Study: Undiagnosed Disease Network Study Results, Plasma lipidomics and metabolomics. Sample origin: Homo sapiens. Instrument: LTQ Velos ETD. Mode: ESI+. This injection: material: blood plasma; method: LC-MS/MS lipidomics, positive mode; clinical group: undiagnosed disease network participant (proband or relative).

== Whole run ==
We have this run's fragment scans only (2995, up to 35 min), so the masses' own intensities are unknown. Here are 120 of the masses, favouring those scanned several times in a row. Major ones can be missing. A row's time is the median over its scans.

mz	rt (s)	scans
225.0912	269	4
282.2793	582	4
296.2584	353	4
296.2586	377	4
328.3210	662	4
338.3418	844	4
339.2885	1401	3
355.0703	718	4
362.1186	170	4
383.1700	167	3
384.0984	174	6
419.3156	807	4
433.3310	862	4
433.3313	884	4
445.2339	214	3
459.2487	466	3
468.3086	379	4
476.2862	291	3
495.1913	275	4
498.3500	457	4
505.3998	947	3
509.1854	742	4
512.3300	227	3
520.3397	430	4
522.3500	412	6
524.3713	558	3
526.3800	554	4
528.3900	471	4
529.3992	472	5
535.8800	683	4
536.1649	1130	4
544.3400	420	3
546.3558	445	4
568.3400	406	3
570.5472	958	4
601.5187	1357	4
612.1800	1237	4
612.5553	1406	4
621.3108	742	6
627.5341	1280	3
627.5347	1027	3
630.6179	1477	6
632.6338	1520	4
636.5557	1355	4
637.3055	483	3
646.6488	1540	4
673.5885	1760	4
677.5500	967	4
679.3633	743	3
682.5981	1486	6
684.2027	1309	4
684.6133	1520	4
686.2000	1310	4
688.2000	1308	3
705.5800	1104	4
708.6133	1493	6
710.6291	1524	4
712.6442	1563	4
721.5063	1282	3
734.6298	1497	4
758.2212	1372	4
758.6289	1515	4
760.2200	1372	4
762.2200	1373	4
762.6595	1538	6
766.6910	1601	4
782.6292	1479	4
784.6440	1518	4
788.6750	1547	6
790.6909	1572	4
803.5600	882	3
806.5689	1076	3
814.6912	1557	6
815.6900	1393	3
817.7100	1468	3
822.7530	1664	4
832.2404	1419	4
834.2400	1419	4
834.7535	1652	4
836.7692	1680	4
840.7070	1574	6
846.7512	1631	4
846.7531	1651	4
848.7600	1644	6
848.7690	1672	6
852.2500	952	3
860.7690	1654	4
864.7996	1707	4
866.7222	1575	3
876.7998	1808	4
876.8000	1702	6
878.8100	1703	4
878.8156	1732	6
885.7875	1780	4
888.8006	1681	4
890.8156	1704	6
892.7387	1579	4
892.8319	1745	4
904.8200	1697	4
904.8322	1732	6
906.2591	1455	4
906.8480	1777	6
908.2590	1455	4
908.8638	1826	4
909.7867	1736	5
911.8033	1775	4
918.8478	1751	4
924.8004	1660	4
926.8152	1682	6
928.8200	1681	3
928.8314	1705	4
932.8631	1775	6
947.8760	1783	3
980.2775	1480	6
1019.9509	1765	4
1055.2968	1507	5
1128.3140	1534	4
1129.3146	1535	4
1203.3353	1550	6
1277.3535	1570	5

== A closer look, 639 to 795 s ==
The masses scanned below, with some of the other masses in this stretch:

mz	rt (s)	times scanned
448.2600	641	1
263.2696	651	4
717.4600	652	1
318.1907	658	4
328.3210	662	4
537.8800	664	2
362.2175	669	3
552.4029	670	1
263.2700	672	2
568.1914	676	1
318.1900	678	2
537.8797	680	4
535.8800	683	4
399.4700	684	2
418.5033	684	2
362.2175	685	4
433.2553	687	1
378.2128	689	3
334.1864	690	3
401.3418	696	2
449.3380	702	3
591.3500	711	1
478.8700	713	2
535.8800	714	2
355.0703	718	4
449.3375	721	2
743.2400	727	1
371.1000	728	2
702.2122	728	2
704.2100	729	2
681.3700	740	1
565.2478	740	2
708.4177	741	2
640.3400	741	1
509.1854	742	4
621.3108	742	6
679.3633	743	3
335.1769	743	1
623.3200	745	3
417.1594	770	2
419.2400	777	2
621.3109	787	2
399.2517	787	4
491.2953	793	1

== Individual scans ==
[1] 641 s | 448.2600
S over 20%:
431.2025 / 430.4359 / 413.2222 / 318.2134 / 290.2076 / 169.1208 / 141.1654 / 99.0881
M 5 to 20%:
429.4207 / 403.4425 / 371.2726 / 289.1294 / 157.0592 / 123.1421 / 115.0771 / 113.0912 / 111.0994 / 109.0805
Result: Mass differences fit H2O + NH3 to 413.2222. No confident formula. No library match.

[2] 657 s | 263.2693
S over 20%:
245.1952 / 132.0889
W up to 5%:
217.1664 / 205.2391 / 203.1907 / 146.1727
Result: Tentative composition C14H35N2O2+. A better scan would help confirm this.

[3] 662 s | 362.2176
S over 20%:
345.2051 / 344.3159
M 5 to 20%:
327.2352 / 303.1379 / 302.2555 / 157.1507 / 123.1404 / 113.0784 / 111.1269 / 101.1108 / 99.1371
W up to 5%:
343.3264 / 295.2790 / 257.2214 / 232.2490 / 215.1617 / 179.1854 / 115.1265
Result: Tentative composition C17H32NO7+. A better scan would help confirm this.

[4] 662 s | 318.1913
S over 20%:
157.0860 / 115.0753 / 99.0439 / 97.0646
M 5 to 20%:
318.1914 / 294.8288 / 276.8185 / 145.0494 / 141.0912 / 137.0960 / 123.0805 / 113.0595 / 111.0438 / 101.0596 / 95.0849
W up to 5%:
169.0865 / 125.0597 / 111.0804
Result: Ion C15H28NO6+, likely [M+NH4]+ of C15H24O6; structure open. (p = 0.86).
Peak formulas, by exact mass: 95.0849 C7H11+; 97.0646 C6H9O+; 99.0439 C5H7O2+; 101.0596 C5H9O2+; 111.0438 C6H7O2+; 111.0804 C7H11O+; 113.0595 C6H9O2+; 115.0753 C6H11O2+; 123.0805 C8H11O+; 125.0597 C7H9O2+; 137.0960 C9H13O+; 141.0912 C8H13O2+; 145.0494 C6H9O4+; 157.0860 C8H13O3+; 169.0865 C9H13O3+; 318.1914 precursor
Ranked candidates for C15H24O6 [M+NH4]+: CC=COC1C(C2COC(C)(C)O2)OC2OC(C)(C)OC21, p=11%; none of these, p=89%

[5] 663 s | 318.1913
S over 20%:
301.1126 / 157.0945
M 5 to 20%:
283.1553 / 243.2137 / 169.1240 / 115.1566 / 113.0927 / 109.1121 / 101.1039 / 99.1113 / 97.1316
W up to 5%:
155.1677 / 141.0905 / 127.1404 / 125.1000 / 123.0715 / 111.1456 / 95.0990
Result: The ion is C15H28NO6+. A better scan would help confirm this. Some main peaks are unassigned, so the spectrum may be mixed.

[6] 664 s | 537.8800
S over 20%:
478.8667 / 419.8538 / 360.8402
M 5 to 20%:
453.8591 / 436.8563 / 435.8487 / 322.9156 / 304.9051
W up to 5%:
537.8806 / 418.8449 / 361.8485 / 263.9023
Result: Likely inorganic or metal-containing ion. (p = 0.80)

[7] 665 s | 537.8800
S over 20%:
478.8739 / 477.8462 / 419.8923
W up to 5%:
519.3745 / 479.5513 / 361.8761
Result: Likely inorganic or metal-containing ion. (p = 0.80)

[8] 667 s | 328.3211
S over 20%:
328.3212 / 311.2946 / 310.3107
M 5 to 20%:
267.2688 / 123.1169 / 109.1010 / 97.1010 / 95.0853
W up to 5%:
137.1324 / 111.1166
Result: [M+H]+ of C20H41NO2; probably NAE 18:0, CCCCCCCCCCCCCCCCCC(=O)NCCO or a near isomer. (p = 0.70). Class: Organonitrogen compounds.
Peak formulas, by exact mass: 95.0853 C7H11+; 97.1010 C7H13+; 109.1010 C8H13+; 123.1169 C9H15+; 267.2688 C18H35O+ (loss of C2H7NO); 310.3107 C20H40NO+ (loss of H2O); 311.2946 C20H39O2+ (loss of NH3); 328.3212 precursor

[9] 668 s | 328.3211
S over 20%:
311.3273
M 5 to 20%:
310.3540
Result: The ion is C20H42NO2+. Some main peaks are unassigned, so the spectrum may be mixed.

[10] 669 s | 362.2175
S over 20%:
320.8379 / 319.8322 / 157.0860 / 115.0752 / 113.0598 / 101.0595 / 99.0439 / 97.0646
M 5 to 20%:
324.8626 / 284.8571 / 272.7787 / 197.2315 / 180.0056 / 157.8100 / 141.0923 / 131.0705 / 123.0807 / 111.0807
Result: Ion C17H32NO7+, likely [M+NH4]+ of C17H28O7; structure open. (p = 0.76).
Peak formulas, by exact mass: 97.0646 C6H9O+; 99.0439 C5H7O2+; 101.0595 C5H9O2+; 111.0807 C7H11O+; 113.0598 C6H9O2+; 115.0752 C6H11O2+; 123.0807 C8H11O+; 131.0705 C6H11O3+; 157.0860 C8H13O3+

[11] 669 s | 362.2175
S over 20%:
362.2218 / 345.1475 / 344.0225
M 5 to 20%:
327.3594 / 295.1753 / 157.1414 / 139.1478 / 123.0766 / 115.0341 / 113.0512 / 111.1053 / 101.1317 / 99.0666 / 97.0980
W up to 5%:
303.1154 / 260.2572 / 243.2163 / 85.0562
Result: Small ions: 139.1478 C10H19+, 101.1317 C7H17+. No confident formula. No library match.

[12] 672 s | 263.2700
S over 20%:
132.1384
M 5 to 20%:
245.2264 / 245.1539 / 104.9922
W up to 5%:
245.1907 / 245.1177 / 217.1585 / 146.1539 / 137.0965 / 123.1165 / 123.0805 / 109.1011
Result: Tentative composition C14H35N2O2+. (p = 0.74).
Peak formulas, by exact mass: 132.1384 C7H18NO+

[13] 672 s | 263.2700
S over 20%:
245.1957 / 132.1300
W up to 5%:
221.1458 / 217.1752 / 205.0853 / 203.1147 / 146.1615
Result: Tentative composition C14H35N2O2+. A better scan would help confirm this. Some main peaks are unassigned, so the spectrum may be mixed.

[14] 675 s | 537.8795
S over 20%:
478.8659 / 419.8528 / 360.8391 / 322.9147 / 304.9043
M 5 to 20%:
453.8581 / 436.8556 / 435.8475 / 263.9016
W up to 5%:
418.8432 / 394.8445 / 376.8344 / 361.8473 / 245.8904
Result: Likely inorganic or metal-containing ion. (p = 0.80)

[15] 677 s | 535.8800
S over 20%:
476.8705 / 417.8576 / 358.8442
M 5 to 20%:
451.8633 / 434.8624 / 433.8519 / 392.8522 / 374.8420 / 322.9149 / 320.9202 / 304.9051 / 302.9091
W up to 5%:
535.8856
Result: Likely inorganic or metal-containing ion. (p = 0.80)

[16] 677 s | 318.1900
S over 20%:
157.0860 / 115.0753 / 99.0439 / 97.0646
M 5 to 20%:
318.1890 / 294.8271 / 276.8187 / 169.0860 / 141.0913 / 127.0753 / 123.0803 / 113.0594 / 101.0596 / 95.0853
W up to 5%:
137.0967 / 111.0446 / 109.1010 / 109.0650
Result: Ion C15H28NO6+, likely [M+NH4]+ of C15H24O6; structure open. (p = 0.87).
Peak formulas, by exact mass: 95.0853 C7H11+; 97.0646 C6H9O+; 99.0439 C5H7O2+; 101.0596 C5H9O2+; 109.0650 C7H9O+; 109.1010 C8H13+; 111.0446 C6H7O2+; 113.0594 C6H9O2+; 115.0753 C6H11O2+; 123.0803 C8H11O+; 127.0753 C7H11O2+; 137.0967 C9H13O+; 141.0913 C8H13O2+; 157.0860 C8H13O3+; 169.0860 C9H13O3+; 318.1890 precursor
Ranked candidates for C15H24O6 [M+NH4]+: CC=COC1C(C2COC(C)(C)O2)OC2OC(C)(C)OC21, p=11%; none of these, p=89%

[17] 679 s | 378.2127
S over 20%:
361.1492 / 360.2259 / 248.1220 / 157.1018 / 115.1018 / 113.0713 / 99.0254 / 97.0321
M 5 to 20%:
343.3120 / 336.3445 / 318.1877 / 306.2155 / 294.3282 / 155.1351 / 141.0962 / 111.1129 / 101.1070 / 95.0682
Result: Small ions: 157.1018 C12H13+, 113.0713 C5H9N2O+, 101.1070 C5H13N2+. No confident formula. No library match.

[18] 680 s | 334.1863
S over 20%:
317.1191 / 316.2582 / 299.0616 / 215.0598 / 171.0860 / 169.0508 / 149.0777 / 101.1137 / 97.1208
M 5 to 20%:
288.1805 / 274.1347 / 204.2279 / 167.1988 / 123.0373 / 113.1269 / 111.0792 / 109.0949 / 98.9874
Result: Tentative composition C15H28NO7+. A better scan would help confirm this.

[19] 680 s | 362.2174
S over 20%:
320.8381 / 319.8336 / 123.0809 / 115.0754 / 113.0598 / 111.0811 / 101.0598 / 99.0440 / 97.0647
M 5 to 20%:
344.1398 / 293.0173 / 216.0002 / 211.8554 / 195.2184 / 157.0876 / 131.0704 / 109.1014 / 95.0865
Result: Ion C17H32NO7+, likely [M+NH4]+ of C17H28O7; structure open. A better scan would help confirm this. (p = 0.75).
Peak formulas, by exact mass: 95.0865 C7H11+; 97.0647 C6H9O+; 99.0440 C5H7O2+; 101.0598 C5H9O2+; 109.1014 C8H13+; 111.0811 C7H11O+; 113.0598 C6H9O2+; 115.0754 C6H11O2+; 123.0809 C8H11O+; 131.0704 C6H11O3+

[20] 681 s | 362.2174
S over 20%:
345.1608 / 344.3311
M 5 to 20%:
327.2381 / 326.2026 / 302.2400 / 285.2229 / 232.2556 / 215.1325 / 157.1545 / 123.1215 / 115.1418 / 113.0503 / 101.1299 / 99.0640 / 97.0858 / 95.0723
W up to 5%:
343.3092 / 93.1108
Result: The ion is C17H32NO7+. A better scan would help confirm this.

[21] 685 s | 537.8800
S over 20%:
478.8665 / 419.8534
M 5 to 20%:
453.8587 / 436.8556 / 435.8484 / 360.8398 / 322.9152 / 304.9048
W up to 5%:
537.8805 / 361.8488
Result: Likely inorganic or metal-containing ion. (p = 0.80)

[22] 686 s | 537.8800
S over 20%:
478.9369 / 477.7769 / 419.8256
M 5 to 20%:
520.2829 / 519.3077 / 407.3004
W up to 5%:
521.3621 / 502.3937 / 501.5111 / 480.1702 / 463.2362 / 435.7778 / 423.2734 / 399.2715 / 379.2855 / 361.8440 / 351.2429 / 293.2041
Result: Likely inorganic or metal-containing ion. A better scan would help confirm this. (p = 0.78)

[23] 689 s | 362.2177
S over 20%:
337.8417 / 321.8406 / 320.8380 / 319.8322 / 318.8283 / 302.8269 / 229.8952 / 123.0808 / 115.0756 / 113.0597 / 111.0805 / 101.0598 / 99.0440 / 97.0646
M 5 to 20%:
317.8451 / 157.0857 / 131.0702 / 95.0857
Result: The ion is C17H32NO7+. A better scan would help confirm this.

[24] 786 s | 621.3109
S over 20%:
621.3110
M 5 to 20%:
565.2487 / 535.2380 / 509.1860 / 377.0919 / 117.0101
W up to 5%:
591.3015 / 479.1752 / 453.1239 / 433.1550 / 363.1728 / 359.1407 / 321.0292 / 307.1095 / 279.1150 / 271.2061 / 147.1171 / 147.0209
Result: Ion C33H51O7P2+, likely [M+H]+ of C33H50O7P2; structure open. A better scan would help confirm this. (p = 0.86).
Peak formulas, by exact mass: 147.0209 C5H8O3P+; 147.1171 C11H15+; 271.2061 C19H27O+; 279.1150 C15H20O3P+; 307.1095 C16H20O4P+; 321.0292 C11H15O7P2+; 359.1407 C20H24O4P+; 363.1728 C20H28O4P+; 377.0919 C15H23O7P2+; 433.1550 C19H31O7P2+; 453.1239 C21H27O7P2+; 479.1752 C24H33O6P2+; 509.1860 C25H35O7P2+; 535.2380 C28H41O6P2+ (loss of C5H10O); 565.2487 C29H43O7P2+ (loss of C4H8); 591.3015 C32H49O6P2+ (loss of CH2O); 621.3110 precursor
Ranked candidates for C33H50O7P2 [M+H]+: CC(C)(C)c1ccc(OP2OCC3(CO2)COP(=O)(Oc2ccc(C(C)(C)C)cc2C(C)(C)C)OC3)c(C(C)(C)C)c1, p=29%; CC(C)(C)c1ccc(OP2(=O)OCC3(CO2)COP(=O)(c2ccc(C(C)(C)C)cc2C(C)(C)C)OC3)c(C(C)(C)C)c1 (in silico), p=3%; none of these, p=68%

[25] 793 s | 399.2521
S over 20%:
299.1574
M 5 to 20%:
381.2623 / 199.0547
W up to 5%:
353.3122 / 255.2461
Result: The ion is C18H40O7P+. A better scan would help confirm this. Some main peaks are unassigned, so the spectrum may be mixed.

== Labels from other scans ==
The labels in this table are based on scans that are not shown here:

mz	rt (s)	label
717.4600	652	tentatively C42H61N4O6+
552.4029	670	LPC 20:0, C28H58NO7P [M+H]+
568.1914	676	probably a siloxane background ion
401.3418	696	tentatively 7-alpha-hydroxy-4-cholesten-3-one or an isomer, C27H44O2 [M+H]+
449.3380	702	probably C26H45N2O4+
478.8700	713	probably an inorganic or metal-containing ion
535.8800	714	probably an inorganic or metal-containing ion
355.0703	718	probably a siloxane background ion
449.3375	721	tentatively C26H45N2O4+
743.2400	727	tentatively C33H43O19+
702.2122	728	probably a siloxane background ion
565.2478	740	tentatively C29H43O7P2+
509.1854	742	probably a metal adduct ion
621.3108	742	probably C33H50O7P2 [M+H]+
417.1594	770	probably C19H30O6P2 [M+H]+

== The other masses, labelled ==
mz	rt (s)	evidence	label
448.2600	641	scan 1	unassigned
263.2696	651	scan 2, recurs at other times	tentatively C14H35N2O2+ (perhaps background, or a peak's tail)
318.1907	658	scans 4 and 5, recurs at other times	probably C15H24O6 [M+NH4]+ (perhaps background, or a peak's tail)
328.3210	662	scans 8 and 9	likely NAE 18:0 or an isomer, C20H41NO2 [M+H]+
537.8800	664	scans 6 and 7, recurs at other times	probably an inorganic or metal-containing ion (perhaps background, or a peak's tail)
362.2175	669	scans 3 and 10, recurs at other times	probably C17H28O7 [M+NH4]+ (perhaps background, or a peak's tail)
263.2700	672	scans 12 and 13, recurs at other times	tentatively C14H35N2O2+ (perhaps background, or a peak's tail)
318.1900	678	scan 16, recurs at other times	probably C15H24O6 [M+NH4]+ (perhaps background, or a peak's tail)
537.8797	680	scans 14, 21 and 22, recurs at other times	probably an inorganic or metal-containing ion (perhaps background, or a peak's tail)
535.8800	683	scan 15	probably an inorganic or metal-containing ion
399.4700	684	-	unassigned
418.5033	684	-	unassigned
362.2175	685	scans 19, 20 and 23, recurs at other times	probably C17H28O7 [M+NH4]+ (perhaps background, or a peak's tail)
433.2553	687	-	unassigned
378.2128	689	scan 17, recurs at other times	unassigned (perhaps background, or a peak's tail)
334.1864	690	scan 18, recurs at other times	tentatively C15H28NO7+ (perhaps background, or a peak's tail)
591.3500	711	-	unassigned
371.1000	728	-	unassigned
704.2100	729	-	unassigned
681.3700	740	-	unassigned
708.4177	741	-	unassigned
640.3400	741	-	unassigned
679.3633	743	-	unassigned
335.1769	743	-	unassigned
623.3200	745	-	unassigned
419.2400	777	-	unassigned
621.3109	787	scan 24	probably C33H50O7P2 [M+H]+
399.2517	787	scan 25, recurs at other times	probably C18H40O7P+ (the spectrum may be mixed) (perhaps background, or a peak's tail)
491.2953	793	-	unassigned